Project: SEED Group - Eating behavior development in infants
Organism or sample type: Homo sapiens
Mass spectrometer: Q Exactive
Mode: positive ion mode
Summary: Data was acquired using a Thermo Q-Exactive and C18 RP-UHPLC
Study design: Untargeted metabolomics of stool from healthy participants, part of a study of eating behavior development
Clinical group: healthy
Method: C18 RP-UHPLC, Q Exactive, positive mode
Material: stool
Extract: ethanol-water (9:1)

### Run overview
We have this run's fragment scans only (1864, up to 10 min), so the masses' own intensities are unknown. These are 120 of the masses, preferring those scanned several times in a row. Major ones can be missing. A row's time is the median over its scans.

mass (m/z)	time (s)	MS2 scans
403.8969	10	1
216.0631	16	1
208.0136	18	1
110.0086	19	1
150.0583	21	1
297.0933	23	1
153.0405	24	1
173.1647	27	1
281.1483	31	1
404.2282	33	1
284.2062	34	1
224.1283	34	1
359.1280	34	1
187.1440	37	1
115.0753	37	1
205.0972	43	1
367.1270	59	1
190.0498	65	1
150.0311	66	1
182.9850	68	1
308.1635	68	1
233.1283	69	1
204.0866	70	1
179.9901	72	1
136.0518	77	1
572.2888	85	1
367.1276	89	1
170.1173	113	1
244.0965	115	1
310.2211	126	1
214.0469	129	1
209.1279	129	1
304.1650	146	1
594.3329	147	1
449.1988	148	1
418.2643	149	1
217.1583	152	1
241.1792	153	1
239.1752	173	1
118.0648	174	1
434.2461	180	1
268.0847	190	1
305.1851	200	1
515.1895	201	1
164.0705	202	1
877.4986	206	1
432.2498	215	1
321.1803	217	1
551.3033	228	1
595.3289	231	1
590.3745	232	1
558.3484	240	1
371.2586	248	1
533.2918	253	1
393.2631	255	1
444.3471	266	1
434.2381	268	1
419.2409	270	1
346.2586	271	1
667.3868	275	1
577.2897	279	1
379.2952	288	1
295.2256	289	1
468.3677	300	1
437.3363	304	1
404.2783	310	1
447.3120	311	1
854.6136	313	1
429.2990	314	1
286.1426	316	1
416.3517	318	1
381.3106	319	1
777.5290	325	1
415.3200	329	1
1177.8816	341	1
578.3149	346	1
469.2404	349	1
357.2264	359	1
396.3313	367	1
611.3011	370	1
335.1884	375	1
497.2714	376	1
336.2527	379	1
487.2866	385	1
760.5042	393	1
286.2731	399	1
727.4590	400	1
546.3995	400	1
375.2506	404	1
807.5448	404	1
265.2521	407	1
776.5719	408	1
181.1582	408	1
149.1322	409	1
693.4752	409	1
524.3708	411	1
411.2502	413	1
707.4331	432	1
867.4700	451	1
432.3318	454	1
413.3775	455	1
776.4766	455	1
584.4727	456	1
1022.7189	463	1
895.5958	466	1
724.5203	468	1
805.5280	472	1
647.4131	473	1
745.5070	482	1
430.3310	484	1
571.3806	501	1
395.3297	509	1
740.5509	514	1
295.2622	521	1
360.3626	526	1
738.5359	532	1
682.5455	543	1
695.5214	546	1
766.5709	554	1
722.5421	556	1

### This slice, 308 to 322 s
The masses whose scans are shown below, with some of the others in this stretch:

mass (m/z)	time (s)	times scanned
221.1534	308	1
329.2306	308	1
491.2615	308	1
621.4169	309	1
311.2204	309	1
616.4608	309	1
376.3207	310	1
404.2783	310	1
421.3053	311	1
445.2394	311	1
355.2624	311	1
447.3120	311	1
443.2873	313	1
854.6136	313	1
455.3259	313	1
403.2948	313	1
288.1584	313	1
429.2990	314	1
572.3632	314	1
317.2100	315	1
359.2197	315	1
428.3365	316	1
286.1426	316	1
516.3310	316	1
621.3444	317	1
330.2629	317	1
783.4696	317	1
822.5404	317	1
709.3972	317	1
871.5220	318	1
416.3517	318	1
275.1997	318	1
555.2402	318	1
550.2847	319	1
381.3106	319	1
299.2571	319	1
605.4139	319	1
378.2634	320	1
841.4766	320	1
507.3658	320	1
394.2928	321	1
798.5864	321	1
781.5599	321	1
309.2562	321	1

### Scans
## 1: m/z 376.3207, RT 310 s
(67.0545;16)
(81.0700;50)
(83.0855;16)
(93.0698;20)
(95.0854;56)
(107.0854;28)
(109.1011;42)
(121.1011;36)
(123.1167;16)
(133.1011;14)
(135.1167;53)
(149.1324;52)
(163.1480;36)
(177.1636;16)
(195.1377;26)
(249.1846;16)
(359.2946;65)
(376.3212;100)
Ion formula C24H42NO2+; adduct and structure open. Class: Steroids and steroid derivatives.
Peak assignments:
- m/z 376.3212 precursor
- m/z 359.2946 C24H39O2+ loss of NH3
- m/z 249.1846 C16H25O2+
- m/z 195.1377 C12H19O2+
- m/z 177.1636 C13H21+
- m/z 163.1480 C12H19+
- m/z 149.1324 C11H17+
- m/z 135.1167 C10H15+
- m/z 133.1011 C10H13+
- m/z 123.1167 C9H15+
- m/z 121.1011 C9H13+
- m/z 109.1011 C8H13+
- m/z 107.0854 C8H11+
- m/z 95.0854 C7H11+
- m/z 93.0698 C7H9+
- m/z 83.0855 C6H11+
- m/z 81.0700 C6H9+
- m/z 67.0545 C5H7+

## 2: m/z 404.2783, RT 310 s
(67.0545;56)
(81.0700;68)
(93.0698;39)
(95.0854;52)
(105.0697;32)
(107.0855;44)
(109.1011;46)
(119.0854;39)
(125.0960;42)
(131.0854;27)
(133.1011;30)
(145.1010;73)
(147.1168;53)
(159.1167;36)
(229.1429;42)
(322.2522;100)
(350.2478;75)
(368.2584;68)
Ion formula C24H38NO4+; adduct and structure open. Class: Steroids and steroid derivatives.
Peak assignments:
- m/z 368.2584 C24H34NO2+ loss of 2 H2O
- m/z 350.2478 C24H32NO+ loss of 3 H2O
- m/z 322.2522 C23H32N+
- m/z 229.1429 C12H21O4+
- m/z 159.1167 C12H15+
- m/z 147.1168 C11H15+
- m/z 145.1010 C11H13+
- m/z 133.1011 C10H13+
- m/z 131.0854 C10H11+
- m/z 125.0960 C8H13O+
- m/z 119.0854 C9H11+
- m/z 109.1011 C8H13+
- m/z 107.0855 C8H11+
- m/z 105.0697 C8H9+
- m/z 95.0854 C7H11+
- m/z 93.0698 C7H9+
- m/z 81.0700 C6H9+
- m/z 67.0545 C5H7+

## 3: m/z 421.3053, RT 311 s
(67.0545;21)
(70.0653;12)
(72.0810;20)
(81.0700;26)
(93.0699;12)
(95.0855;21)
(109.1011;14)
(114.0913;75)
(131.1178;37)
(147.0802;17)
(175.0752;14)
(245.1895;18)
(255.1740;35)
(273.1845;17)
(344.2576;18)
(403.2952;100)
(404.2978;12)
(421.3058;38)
C24H41N2O4+; most likely C24H40N2O4 as [M+H]+. No structure assigned.
Peak assignments:
- m/z 421.3058 precursor
- m/z 403.2952 C24H39N2O3+ loss of H2O
- m/z 344.2576 C22H34NO2+ loss of C2H7NO2
- m/z 273.1845 C18H25O2+
- m/z 245.1895 C17H25O+
- m/z 175.0752 C11H11O2+
- m/z 147.0802 C10H11O+
- m/z 131.1178 C6H15N2O+
- m/z 114.0913 C6H12NO+
- m/z 109.1011 C8H13+
- m/z 95.0855 C7H11+
- m/z 93.0699 C7H9+
- m/z 81.0700 C6H9+
- m/z 72.0810 C4H10N+
- m/z 70.0653 C4H8N+
- m/z 67.0545 C5H7+

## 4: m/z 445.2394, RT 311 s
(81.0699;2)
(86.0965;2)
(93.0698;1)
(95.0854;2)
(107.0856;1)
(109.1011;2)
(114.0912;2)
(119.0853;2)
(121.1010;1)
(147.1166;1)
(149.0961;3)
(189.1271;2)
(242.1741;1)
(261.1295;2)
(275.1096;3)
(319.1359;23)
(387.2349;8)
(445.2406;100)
C20H38NaO9+; most likely C20H38O9 as [M+Na]+. No structure assigned.
Peak assignments:
- m/z 445.2406 precursor
- m/z 387.2349 C18H36NaO7+ loss of C2H2O2
- m/z 319.1359 C12H24NaO8+
- m/z 275.1096 C10H20NaO7+
- m/z 261.1295 C10H22NaO6+
- m/z 189.1271 C13H17O+
- m/z 149.0961 C10H13O+
- m/z 147.1166 C11H15+
- m/z 121.1010 C9H13+
- m/z 119.0853 C9H11+
- m/z 109.1011 C8H13+
- m/z 107.0856 C8H11+
- m/z 95.0854 C7H11+
- m/z 93.0698 C7H9+
- m/z 81.0699 C6H9+
Possible structures for C20H38O9 [M+Na]+ (probability):
- CCCCCCCC(=O)OCCOCCOCCOCCOCCOCC(=O)O, p=0.45
- CCCCC(CC)C(=O)OCCOCCOCCOCCOCCOCC(=O)O, p=0.26
- other, p=0.29

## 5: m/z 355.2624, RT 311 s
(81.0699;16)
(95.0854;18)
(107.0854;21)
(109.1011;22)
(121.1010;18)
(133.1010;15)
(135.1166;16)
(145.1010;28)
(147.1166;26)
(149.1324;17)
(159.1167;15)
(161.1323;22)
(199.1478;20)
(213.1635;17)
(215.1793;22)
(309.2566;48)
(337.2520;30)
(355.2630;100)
Putatively 12-Ketolithocholic acid (C24H38O4, [M+H-2H2O]+): C1C(O)CCC2(C)C1CCC1C2CC(=O)C2(C)C(C(C)CCC(=O)O)CCC12. Class: Lipids and lipid-like molecules / Steroids and steroid derivatives.
Peak assignments:
- m/z 355.2630 precursor
- m/z 337.2520 C24H33O+ loss of H2O
- m/z 309.2566 C23H33+ loss of CH2O2
- m/z 215.1793 C16H23+
- m/z 213.1635 C16H21+
- m/z 199.1478 C15H19+
- m/z 161.1323 C12H17+
- m/z 159.1167 C12H15+
- m/z 149.1324 C11H17+
- m/z 147.1166 C11H15+
- m/z 145.1010 C11H13+
- m/z 135.1166 C10H15+
- m/z 133.1010 C10H13+
- m/z 121.1010 C9H13+
- m/z 109.1011 C8H13+
- m/z 107.0854 C8H11+
- m/z 95.0854 C7H11+

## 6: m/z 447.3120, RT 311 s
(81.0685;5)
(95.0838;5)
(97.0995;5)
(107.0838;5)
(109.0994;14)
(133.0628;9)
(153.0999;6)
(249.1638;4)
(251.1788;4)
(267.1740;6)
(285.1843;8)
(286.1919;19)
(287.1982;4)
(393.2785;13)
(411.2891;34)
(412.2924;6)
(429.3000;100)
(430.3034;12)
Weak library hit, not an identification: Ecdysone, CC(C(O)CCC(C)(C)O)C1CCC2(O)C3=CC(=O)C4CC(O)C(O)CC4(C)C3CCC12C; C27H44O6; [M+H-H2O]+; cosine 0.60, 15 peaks.

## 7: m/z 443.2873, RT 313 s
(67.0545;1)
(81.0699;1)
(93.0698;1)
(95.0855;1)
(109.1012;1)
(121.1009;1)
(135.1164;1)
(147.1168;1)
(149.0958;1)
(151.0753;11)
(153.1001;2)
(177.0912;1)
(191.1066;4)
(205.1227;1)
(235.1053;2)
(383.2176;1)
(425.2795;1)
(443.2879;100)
Appears at about the same time as scan 3, and together they fit one molecule, C24H40N2O4, as [M+H]+ there and [M+Na]+ here. The ion is then C24H40N2NaO4+.
Peak assignments:
- m/z 443.2879 precursor
- m/z 383.2176 C22H32NaO4+ loss of C2H8N2
- m/z 235.1053 C10H16N2NaO3+
- m/z 205.1227 C13H17O2+
- m/z 191.1066 C12H15O2+
- m/z 177.0912 C11H13O2+
- m/z 153.1001 C6H14N2NaO+
- m/z 151.0753 C9H11O2+
- m/z 149.0958 C10H13O+
- m/z 147.1168 C11H15+
- m/z 135.1164 C10H15+
- m/z 121.1009 C9H13+
- m/z 109.1012 C8H13+
- m/z 95.0855 C7H11+
- m/z 93.0698 C7H9+
- m/z 81.0699 C6H9+
- m/z 67.0545 C5H7+

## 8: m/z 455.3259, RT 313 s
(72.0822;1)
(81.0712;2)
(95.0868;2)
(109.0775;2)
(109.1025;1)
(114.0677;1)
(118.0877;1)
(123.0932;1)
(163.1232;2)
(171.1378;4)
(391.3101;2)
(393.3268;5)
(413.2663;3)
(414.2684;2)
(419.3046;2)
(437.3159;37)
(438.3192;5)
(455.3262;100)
Ion formula C28H43N2O3+; adduct and structure open.
Peak assignments:
- m/z 455.3262 precursor
- m/z 437.3159 C28H41N2O2+ loss of H2O
- m/z 419.3046 C28H39N2O+ loss of 2 H2O
- m/z 393.3268 C27H41N2+ loss of CH2O3
- m/z 391.3101 C27H39N2+ loss of CH2O2 + H2O
- m/z 171.1378 C10H19O2+
- m/z 163.1232 C10H15N2+

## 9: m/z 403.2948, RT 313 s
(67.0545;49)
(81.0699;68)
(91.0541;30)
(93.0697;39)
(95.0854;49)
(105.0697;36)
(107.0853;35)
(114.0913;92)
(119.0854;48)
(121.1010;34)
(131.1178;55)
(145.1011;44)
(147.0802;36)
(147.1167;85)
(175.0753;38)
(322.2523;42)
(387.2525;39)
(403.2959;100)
Elutes with scan 3, and the two masses fit one molecule, C24H40N2O4, as [M+H]+ there and [M+H-H2O]+ here. That would make the ion C24H39N2O3+.
Peak assignments:
- m/z 403.2959 precursor
- m/z 322.2523 C23H32N+
- m/z 175.0753 C11H11O2+
- m/z 147.1167 C11H15+
- m/z 147.0802 C10H11O+
- m/z 145.1011 C11H13+
- m/z 131.1178 C6H15N2O+
- m/z 121.1010 C9H13+
- m/z 119.0854 C9H11+
- m/z 114.0913 C6H12NO+
- m/z 107.0853 C8H11+
- m/z 105.0697 C8H9+
- m/z 95.0854 C7H11+
- m/z 93.0697 C7H9+
- m/z 91.0541 C7H7+
- m/z 81.0699 C6H9+
- m/z 67.0545 C5H7+

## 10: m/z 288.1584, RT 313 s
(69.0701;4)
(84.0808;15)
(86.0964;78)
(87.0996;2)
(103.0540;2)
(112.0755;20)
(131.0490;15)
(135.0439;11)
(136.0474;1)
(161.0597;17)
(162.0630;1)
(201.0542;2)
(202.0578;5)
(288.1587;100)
[M+H]+ of C17H21NO3; a weak lead is Piperanine, O=C(C=CCCc1ccc2c(c1)OCO2)N1CCCCC1 or something close to it. Class: Benzodioxoles.
Peak assignments:
- m/z 288.1587 precursor
- m/z 161.0597 C10H9O2+
- m/z 135.0439 C8H7O2+
- m/z 131.0490 C9H7O+
- m/z 112.0755 C6H10NO+
- m/z 86.0964 C5H12N+
- m/z 84.0808 C5H10N+
- m/z 69.0701 C5H9+

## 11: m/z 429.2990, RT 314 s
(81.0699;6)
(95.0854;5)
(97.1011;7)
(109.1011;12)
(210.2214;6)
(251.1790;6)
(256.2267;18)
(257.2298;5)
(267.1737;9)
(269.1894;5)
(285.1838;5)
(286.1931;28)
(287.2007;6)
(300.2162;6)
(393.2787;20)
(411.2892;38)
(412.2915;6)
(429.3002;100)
Neutral losses: H2O to 411.2892, 2 H2O to 393.2787. By mass alone: 109.1011 C8H13+, 97.1011 C7H13+, 95.0854 C7H11+, 81.0699 C6H9+.

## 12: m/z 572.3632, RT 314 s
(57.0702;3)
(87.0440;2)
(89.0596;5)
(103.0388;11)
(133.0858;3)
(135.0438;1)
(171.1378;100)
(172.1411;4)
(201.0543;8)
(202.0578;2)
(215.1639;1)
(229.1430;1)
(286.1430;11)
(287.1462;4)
[M+NH4]+ of C26H50O12; best candidate, uncertain: CCCCCCCC(=O)OCCOCCOCCOCCOCCOCCOCCOCCOCC(=O)O. Class: Carboxylic acids and derivatives.
Peak assignments:
- m/z 286.1430 C17H20NO3+
- m/z 201.0543 C12H9O3+
- m/z 171.1378 C10H19O2+
- m/z 103.0388 C4H7O3+
- m/z 89.0596 C4H9O2+
Possible structures for C26H50O12 [M+NH4]+ (probability):
- CCCCCCCC(=O)OCCOCCOCCOCCOCCOCCOCCOCCOCC(=O)O, p=0.52
- other, p=0.48

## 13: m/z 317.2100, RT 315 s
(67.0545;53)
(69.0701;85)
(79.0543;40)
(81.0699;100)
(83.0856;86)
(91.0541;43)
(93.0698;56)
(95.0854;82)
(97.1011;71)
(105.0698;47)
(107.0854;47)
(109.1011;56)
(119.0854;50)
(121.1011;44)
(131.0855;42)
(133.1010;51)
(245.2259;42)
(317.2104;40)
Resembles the [M+H-H2O]+ spectrum of FA 20:4;O (m/z 303.2319); the precursor differs by +O -H2. Ion formula C20H29O3+. The scaffold is a hypothesis.
Peak assignments:
- m/z 317.2104 precursor
- m/z 133.1010 C10H13+
- m/z 131.0855 C10H11+
- m/z 121.1011 C9H13+
- m/z 119.0854 C9H11+
- m/z 109.1011 C8H13+
- m/z 107.0854 C8H11+
- m/z 105.0698 C8H9+
- m/z 95.0854 C7H11+
- m/z 93.0698 C7H9+
- m/z 91.0541 C7H7+
- m/z 83.0856 C6H11+
- m/z 81.0699 C6H9+
- m/z 79.0543 C6H7+
- m/z 69.0701 C5H9+
- m/z 67.0545 C5H7+

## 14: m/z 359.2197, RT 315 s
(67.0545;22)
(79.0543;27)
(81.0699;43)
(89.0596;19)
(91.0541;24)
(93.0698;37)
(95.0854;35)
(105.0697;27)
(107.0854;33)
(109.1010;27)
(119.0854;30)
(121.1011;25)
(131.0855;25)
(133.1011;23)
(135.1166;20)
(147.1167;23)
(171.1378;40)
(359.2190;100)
Best ion formula, uncertain: C20H32NaO4+. This scan alone may not settle the call.
Peak assignments:
- m/z 359.2190 precursor
- m/z 171.1378 C10H19O2+
- m/z 147.1167 C11H15+
- m/z 135.1166 C10H15+
- m/z 133.1011 C10H13+
- m/z 131.0855 C10H11+
- m/z 121.1011 C9H13+
- m/z 119.0854 C9H11+
- m/z 109.1010 C8H13+
- m/z 107.0854 C8H11+
- m/z 105.0697 C8H9+
- m/z 95.0854 C7H11+
- m/z 93.0698 C7H9+
- m/z 91.0541 C7H7+
- m/z 81.0699 C6H9+
- m/z 79.0543 C6H7+
- m/z 67.0545 C5H7+
Possible structures for C20H32O4 [M+Na]+ (probability):
- Prostaglandin A1, CCCCCC(O)C=CC1C=CC(=O)C1CCCCCCC(=O)O, p=0.17
- PGB1, CCCCCC(O)C=CC1=C(CCCCCCC(=O)O)C(=O)CC1, p=0.06
- 11-deoxy Prostaglandin E2, CCCCCC(O)C=CC1CCC(=O)C1CC=CCCCC(=O)O, p=0.04
- other, p=0.73

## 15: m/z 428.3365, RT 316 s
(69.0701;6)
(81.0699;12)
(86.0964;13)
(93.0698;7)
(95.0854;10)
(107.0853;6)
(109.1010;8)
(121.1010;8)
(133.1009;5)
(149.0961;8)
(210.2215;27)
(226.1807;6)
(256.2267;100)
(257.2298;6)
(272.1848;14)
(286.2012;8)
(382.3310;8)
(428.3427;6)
Best ion formula, uncertain: C24H46NO5+.
Peak assignments:
- m/z 382.3310 C23H44NO3+ loss of CH2O2
- m/z 286.2012 C15H28NO4+
- m/z 272.1848 C14H26NO4+
- m/z 256.2267 C15H30NO2+
- m/z 226.1807 C13H24NO2+
- m/z 210.2215 C14H28N+
- m/z 149.0961 C10H13O+
- m/z 133.1009 C10H13+
- m/z 121.1010 C9H13+
- m/z 109.1010 C8H13+
- m/z 107.0853 C8H11+
- m/z 95.0854 C7H11+
- m/z 93.0698 C7H9+
- m/z 86.0964 C5H12N+
- m/z 81.0699 C6H9+
- m/z 69.0701 C5H9+

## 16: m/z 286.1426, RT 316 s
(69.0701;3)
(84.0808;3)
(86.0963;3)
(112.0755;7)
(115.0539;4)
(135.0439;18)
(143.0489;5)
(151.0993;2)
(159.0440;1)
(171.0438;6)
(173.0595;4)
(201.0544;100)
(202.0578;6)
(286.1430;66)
Putatively Piperine (C17H19NO3, [M+H]+): O=C(C=CC=Cc1ccc2c(c1)OCO2)N1CCCCC1 Regioisomers cannot be ruled out by MS2. Belongs to Alkaloids and derivatives.
Peak assignments:
- m/z 286.1430 precursor
- m/z 201.0544 C12H9O3+ (*C(=O)C=CC=Cc1ccc2c(c1)OCO2)
- m/z 173.0595 C11H9O2+ (*C=CC=Cc1ccc2c(c1)OCO2)
- m/z 171.0438 C11H7O2+
- m/z 159.0440 C10H7O2+
- m/z 143.0489 C10H7O+
- m/z 135.0439 C8H7O2+
- m/z 115.0539 C9H7+
- m/z 112.0755 C6H10NO+ (*C(=O)N1CCCCC1)
- m/z 86.0963 C5H12N+ (*N1CCCCC1)
- m/z 84.0808 C5H10N+ tetrahydropyridinium (piperidine type)
- m/z 69.0701 C5H9+

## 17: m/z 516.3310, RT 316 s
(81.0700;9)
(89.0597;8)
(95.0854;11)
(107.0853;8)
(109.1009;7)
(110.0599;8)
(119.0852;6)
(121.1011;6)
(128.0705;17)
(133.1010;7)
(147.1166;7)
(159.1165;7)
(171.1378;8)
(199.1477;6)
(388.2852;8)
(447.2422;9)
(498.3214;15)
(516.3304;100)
Best ion formula, uncertain: C30H46NO6+.
Peak assignments:
- m/z 516.3304 precursor
- m/z 498.3214 C30H44NO5+ loss of H2O
- m/z 388.2852 C24H38NO3+
- m/z 199.1477 C15H19+
- m/z 171.1378 C10H19O2+
- m/z 159.1165 C12H15+
- m/z 147.1166 C11H15+
- m/z 133.1010 C10H13+
- m/z 128.0705 C6H10NO2+
- m/z 121.1011 C9H13+
- m/z 119.0852 C9H11+
- m/z 110.0599 C6H8NO+
- m/z 109.1009 C8H13+
- m/z 107.0853 C8H11+
- m/z 95.0854 C7H11+
- m/z 81.0700 C6H9+

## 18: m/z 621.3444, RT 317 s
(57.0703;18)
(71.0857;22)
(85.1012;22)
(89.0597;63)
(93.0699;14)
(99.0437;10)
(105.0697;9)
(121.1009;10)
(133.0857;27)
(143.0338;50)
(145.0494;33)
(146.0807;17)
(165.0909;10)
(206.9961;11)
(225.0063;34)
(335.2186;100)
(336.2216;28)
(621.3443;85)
C28H54NaO13+; most likely C28H54O13 as [M+Na]+. No structure assigned. This scan alone may not settle the call.
Peak assignments:
- m/z 621.3443 precursor
- m/z 335.2186 C18H32NaO4+
- m/z 165.0909 C10H13O2+
- m/z 145.0494 C6H9O4+
- m/z 143.0338 C6H7O4+
- m/z 133.0857 C6H13O3+
- m/z 121.1009 C9H13+
- m/z 105.0697 C8H9+
- m/z 99.0437 C5H7O2+
- m/z 93.0699 C7H9+
- m/z 89.0597 C4H9O2+
- m/z 85.1012 C6H13+
- m/z 71.0857 C5H11+
- m/z 57.0703 C4H9+
Possible structures for C28H54O13 [M+Na]+ (probability):
- CCCCCCCC(=O)OCCOCCOCCOCCOCCOCCOCCOCCOCCOCC(=O)O, p=0.39
- CCCCC(CC)C(=O)OCCOCCOCCOCCOCCOCCOCCOCCOCCOCC(=O)O, p=0.06
- other, p=0.55

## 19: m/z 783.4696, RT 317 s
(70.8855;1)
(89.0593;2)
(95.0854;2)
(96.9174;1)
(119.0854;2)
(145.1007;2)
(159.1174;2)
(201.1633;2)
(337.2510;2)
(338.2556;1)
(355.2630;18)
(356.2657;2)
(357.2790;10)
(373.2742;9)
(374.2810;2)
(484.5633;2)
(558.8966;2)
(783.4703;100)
[M+Na]+ of C36H72O16; best candidate, uncertain: CCCCCCCC(=O)OCCOCCOCCOCCOCCOCCOCCOCCOCCOCCOCCOCCOCCOCCO. Another ion of the same compound would help confirm this.
Peak assignments:
- m/z 783.4703 precursor
- m/z 373.2742 C24H37O3+
- m/z 357.2790 C24H37O2+
- m/z 355.2630 C24H35O2+
- m/z 201.1633 C15H21+
- m/z 159.1174 C12H15+
- m/z 145.1007 C11H13+
- m/z 119.0854 C9H11+
- m/z 95.0854 C7H11+
- m/z 89.0593 C4H9O2+

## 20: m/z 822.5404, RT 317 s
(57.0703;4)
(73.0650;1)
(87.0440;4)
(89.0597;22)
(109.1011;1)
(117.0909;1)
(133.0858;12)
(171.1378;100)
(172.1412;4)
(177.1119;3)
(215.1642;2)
[M+NH4]+ of C38H76O17, probably CCCCCCCC(=O)OCCOCCOCCOCCOCCOCCOCCOCCOCCOCCOCCOCCOCCOCCOCCO. Class: Fatty Acyls.
Peak assignments:
- m/z 171.1378 C10H19O2+ (*CCOC(=O)CCCCCCC)
- m/z 133.0858 C6H13O3+ (*CCOCCOCCO)
- m/z 89.0597 C4H9O2+ (*CCOCCO)
- m/z 57.0703 C4H9+ (*CCCC)
Possible structures for C38H76O17 [M+NH4]+ (probability):
- CCCCCCCC(=O)OCCOCCOCCOCCOCCOCCOCCOCCOCCOCCOCCOCCOCCOCCOCCO, p=0.73
- CCCCC(CC)C(=O)OCCOCCOCCOCCOCCOCCOCCOCCOCCOCCOCCOCCOCCOCCOCCO, p=0.04
- other, p=0.23

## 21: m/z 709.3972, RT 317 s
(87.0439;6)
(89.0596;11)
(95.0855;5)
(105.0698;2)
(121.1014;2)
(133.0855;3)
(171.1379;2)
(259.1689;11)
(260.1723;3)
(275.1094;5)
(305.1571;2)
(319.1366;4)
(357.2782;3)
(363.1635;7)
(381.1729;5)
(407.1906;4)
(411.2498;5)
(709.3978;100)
Best ion formula, uncertain: C32H62NaO15+. Another ion of the same compound would help confirm this.
Peak assignments:
- m/z 709.3978 precursor
- m/z 381.1729 C14H30NaO10+
- m/z 357.2782 C24H37O2+
- m/z 319.1366 C12H24NaO8+
- m/z 305.1571 C12H26NaO7+
- m/z 275.1094 C10H20NaO7+
- m/z 259.1689 C17H23O2+
- m/z 171.1379 C10H19O2+
- m/z 133.0855 C6H13O3+
- m/z 121.1014 C9H13+
- m/z 105.0698 C8H9+
- m/z 95.0855 C7H11+
- m/z 89.0596 C4H9O2+
- m/z 87.0439 C4H7O2+

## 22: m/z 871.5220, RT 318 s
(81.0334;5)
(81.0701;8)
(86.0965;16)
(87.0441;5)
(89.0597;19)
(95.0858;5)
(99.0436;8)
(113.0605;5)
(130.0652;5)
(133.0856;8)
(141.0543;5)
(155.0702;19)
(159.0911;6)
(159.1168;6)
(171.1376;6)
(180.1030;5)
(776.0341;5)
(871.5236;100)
By mass alone: 159.1168 C12H15+, 159.0911 C10H11N2+, 155.0702 C8H11O3+, 130.0652 C9H8N+, 113.0605 C6H9O2+, 95.0858 C7H11+, 89.0597 C4H9O2+, 87.0441 C4H7O2+, 86.0965 C5H12N+, 81.0701 C6H9+, 81.0334 C5H5O+.

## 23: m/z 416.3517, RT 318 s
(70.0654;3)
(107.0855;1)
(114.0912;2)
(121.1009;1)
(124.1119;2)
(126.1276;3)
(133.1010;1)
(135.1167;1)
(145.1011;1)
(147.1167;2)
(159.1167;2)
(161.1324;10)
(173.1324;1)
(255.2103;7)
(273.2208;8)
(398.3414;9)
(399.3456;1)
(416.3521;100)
Neutral formula C27H45NO2 ([M+H]+); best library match Tomatidine, SMILES CC1CCC2(NC1)OC1CC3C4CCC5CC(O)CCC5(C)C4CCC3(C)C1C2C. A positional isomer or stereoisomer could give the same spectrum.
Peak assignments:
- m/z 416.3521 precursor
- m/z 398.3414 C27H44NO+ loss of H2O
- m/z 273.2208 C19H29O+
- m/z 255.2103 C19H27+
- m/z 161.1324 C12H17+
- m/z 159.1167 C12H15+
- m/z 147.1167 C11H15+
- m/z 145.1011 C11H13+
- m/z 135.1167 C10H15+
- m/z 126.1276 C8H16N+
- m/z 124.1119 C8H14N+
- m/z 114.0912 C6H12NO+
- m/z 107.0855 C8H11+
- m/z 70.0654 C4H8N+

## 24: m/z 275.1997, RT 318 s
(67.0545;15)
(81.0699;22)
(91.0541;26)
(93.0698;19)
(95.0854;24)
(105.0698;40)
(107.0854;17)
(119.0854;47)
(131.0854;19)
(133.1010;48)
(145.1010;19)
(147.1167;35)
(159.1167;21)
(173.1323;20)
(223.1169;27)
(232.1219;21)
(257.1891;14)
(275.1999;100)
Ion formula C18H27O2+; adduct and structure open.
Peak assignments:
- m/z 275.1999 precursor
- m/z 257.1891 C18H25O+ loss of H2O
- m/z 173.1323 C13H17+
- m/z 159.1167 C12H15+
- m/z 147.1167 C11H15+
- m/z 145.1010 C11H13+
- m/z 133.1010 C10H13+
- m/z 131.0854 C10H11+
- m/z 119.0854 C9H11+
- m/z 107.0854 C8H11+
- m/z 105.0698 C8H9+
- m/z 95.0854 C7H11+
- m/z 93.0698 C7H9+
- m/z 91.0541 C7H7+
- m/z 81.0699 C6H9+
- m/z 67.0545 C5H7+

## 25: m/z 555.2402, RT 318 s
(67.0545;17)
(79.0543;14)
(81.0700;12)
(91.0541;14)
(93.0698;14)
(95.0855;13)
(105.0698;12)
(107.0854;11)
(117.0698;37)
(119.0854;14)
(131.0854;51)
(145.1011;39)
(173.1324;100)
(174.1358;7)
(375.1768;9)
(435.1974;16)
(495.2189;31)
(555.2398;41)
C25H40NaO12+; most likely C25H40O12 as [M+Na]+. No structure assigned. Another ion of the same compound would help confirm this.
Peak assignments:
- m/z 555.2398 precursor
- m/z 495.2189 C23H36NaO10+ loss of C2H4O2
- m/z 435.1974 C21H32NaO8+
- m/z 375.1768 C19H28NaO6+
- m/z 173.1324 C13H17+
- m/z 145.1011 C11H13+
- m/z 131.0854 C10H11+
- m/z 119.0854 C9H11+
- m/z 117.0698 C9H9+
- m/z 107.0854 C8H11+
- m/z 105.0698 C8H9+
- m/z 95.0855 C7H11+
- m/z 93.0698 C7H9+
- m/z 91.0541 C7H7+
- m/z 81.0700 C6H9+
- m/z 79.0543 C6H7+
- m/z 67.0545 C5H7+

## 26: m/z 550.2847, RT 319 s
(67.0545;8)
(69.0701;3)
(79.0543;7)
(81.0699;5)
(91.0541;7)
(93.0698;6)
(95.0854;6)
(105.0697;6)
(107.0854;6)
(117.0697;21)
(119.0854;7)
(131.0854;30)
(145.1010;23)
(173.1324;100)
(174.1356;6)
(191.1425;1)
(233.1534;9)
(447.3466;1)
Appears at about the same time as scan 25, and together they fit one molecule, C25H40O12, as [M+Na]+ there and [M+NH4]+ here. That would make the ion C25H44NO12+.
Peak assignments:
- m/z 233.1534 C15H21O2+
- m/z 173.1324 C13H17+
- m/z 145.1010 C11H13+
- m/z 131.0854 C10H11+
- m/z 119.0854 C9H11+
- m/z 117.0697 C9H9+
- m/z 107.0854 C8H11+
- m/z 105.0697 C8H9+
- m/z 95.0854 C7H11+
- m/z 93.0698 C7H9+
- m/z 91.0541 C7H7+
- m/z 81.0699 C6H9+
- m/z 79.0543 C6H7+
- m/z 67.0545 C5H7+

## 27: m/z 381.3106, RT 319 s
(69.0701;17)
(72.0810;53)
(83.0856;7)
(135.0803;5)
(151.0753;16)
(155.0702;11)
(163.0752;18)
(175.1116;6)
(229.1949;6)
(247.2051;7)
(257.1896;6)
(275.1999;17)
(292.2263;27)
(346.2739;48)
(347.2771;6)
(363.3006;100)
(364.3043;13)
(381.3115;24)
C22H41N2O3+; most likely C22H40N2O3 as [M+H]+. No structure assigned.
Peak assignments:
- m/z 381.3115 precursor
- m/z 363.3006 C22H39N2O2+ loss of H2O
- m/z 346.2739 C22H36NO2+ loss of H2O + NH3
- m/z 292.2263 C18H30NO2+ loss of C4H11NO
- m/z 247.2051 C17H27O+
- m/z 175.1116 C12H15O+
- m/z 163.0752 C10H11O2+
- m/z 155.0702 C8H11O3+
- m/z 151.0753 C9H11O2+
- m/z 135.0803 C9H11O+
- m/z 83.0856 C6H11+
- m/z 72.0810 C4H10N+
- m/z 69.0701 C5H9+

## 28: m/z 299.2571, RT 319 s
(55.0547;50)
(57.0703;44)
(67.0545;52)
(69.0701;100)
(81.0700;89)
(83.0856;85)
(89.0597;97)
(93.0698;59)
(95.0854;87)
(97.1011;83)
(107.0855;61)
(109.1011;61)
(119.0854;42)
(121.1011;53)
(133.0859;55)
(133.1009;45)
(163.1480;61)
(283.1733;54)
Ion formula C18H35O3+; adduct and structure open.
Peak assignments:
- m/z 163.1480 C12H19+
- m/z 133.1009 C10H13+
- m/z 121.1011 C9H13+
- m/z 119.0854 C9H11+
- m/z 109.1011 C8H13+
- m/z 107.0855 C8H11+
- m/z 97.1011 C7H13+
- m/z 95.0854 C7H11+
- m/z 93.0698 C7H9+
- m/z 83.0856 C6H11+
- m/z 81.0700 C6H9+
- m/z 69.0701 C5H9+
- m/z 67.0545 C5H7+
- m/z 57.0703 C4H9+
- m/z 55.0547 C4H7+

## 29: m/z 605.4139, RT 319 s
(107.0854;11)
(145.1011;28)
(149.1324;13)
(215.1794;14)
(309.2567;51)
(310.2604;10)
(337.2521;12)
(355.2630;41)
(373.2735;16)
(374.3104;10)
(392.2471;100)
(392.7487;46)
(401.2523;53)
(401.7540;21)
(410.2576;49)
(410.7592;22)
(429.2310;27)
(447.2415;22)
By mass alone: 149.1324 C11H17+, 145.1011 C11H13+, 107.0854 C8H11+.

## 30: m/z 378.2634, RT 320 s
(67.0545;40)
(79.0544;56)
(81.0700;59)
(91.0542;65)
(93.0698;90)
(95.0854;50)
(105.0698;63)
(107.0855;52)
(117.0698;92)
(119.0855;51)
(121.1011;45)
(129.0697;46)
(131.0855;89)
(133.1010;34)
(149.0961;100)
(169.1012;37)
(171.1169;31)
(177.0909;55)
Ion formula C22H36NO4+; adduct and structure open.
Peak assignments:
- m/z 177.0909 C11H13O2+
- m/z 171.1169 C13H15+
- m/z 169.1012 C13H13+
- m/z 149.0961 C10H13O+
- m/z 133.1010 C10H13+
- m/z 131.0855 C10H11+
- m/z 129.0697 C10H9+
- m/z 121.1011 C9H13+
- m/z 119.0855 C9H11+
- m/z 117.0698 C9H9+
- m/z 107.0855 C8H11+
- m/z 105.0698 C8H9+
- m/z 95.0854 C7H11+
- m/z 93.0698 C7H9+
- m/z 91.0542 C7H7+
- m/z 81.0700 C6H9+
- m/z 79.0544 C6H7+
- m/z 67.0545 C5H7+

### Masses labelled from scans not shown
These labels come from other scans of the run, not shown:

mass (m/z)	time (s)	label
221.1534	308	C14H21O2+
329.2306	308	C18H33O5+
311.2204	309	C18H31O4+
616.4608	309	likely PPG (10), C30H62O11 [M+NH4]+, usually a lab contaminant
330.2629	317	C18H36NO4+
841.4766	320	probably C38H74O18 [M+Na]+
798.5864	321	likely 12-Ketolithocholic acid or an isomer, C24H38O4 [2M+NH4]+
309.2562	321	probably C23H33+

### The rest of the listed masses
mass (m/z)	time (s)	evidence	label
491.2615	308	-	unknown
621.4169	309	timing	probably [M+Na]+ of the molecule that gives 616.4608 (likely PPG (10)), usually a lab contaminant
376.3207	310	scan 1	C24H42NO2+
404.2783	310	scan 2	C24H38NO4+
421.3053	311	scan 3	probably C24H40N2O4 [M+H]+
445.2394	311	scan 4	probably C20H38O9 [M+Na]+
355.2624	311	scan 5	putatively 12-Ketolithocholic acid, C24H38O4 [M+H-2H2O]+
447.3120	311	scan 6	unknown
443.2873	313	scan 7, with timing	probably [M+Na]+ of the molecule that gives 421.3053 (C24H40N2O4)
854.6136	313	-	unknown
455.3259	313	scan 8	C28H43N2O3+
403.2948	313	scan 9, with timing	probably [M+H-H2O]+ of the molecule that gives 421.3053 (C24H40N2O4)
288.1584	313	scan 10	tentatively Piperanine or an isomer, C17H21NO3 [M+H]+
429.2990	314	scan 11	unknown
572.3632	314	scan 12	tentatively CCCCCCCC(=O)OCCOCCOCCOCCOCCOCCOCCOCCOCC(=O)O, C26H50O12 [M+NH4]+, usually a lab contaminant
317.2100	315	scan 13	C20H29O3+
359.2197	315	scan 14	tentatively C20H32NaO4+
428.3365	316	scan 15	tentatively C24H46NO5+
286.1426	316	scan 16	putatively Piperine, C17H19NO3 [M+H]+
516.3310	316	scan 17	tentatively C30H46NO6+
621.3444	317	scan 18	probably C28H54O13 [M+Na]+
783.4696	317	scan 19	tentatively CCCCCCCC(=O)OCCOCCOCCOCCOCCOCCOCCOCCOCCOCCOCCOCCOCCOCCO, C36H72O16 [M+Na]+, usually a lab contaminant
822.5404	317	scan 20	likely CCCCCCCC(=O)OCCOCCOCCOCCOCCOCCOCCOCCOCCOCCOCCOCCOCCOCCOCCO, C38H76O17 [M+NH4]+, usually a lab contaminant
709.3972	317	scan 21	tentatively C32H62NaO15+
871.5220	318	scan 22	unknown
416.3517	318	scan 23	putatively Tomatidine, C27H45NO2 [M+H]+
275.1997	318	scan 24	C18H27O2+
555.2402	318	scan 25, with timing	probably [M+Na]+ of the molecule that gives 550.2847 (C25H40O12)
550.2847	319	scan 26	probably C25H40O12 [M+NH4]+
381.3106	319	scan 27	probably C22H40N2O3 [M+H]+
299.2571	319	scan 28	C18H35O3+
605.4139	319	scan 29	unknown
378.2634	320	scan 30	C22H36NO4+
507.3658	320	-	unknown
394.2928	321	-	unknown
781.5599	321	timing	probably [2M+H]+ of the molecule that gives 798.5864 (likely 12-Ketolithocholic acid or an isomer)

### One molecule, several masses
- At 309 s, 2 masses probably come from one molecule, likely PPG (10) (C30H62O11), usually a lab contaminant: 616.4608 [M+NH4]+ and 621.4169 [M+Na]+.
- At 311 s, 3 masses probably come from one molecule, C24H40N2O4: 421.3053 [M+H]+, 443.2873 [M+Na]+ and 403.2948 [M+H-H2O]+.
- At 319 s, 2 masses probably come from one molecule, C25H40O12: 550.2847 [M+NH4]+ and 555.2402 [M+Na]+.
- At 321 s, 2 masses probably come from one molecule, likely 12-Ketolithocholic acid or an isomer (C24H38O4): 798.5864 [2M+NH4]+ and 781.5599 [2M+H]+.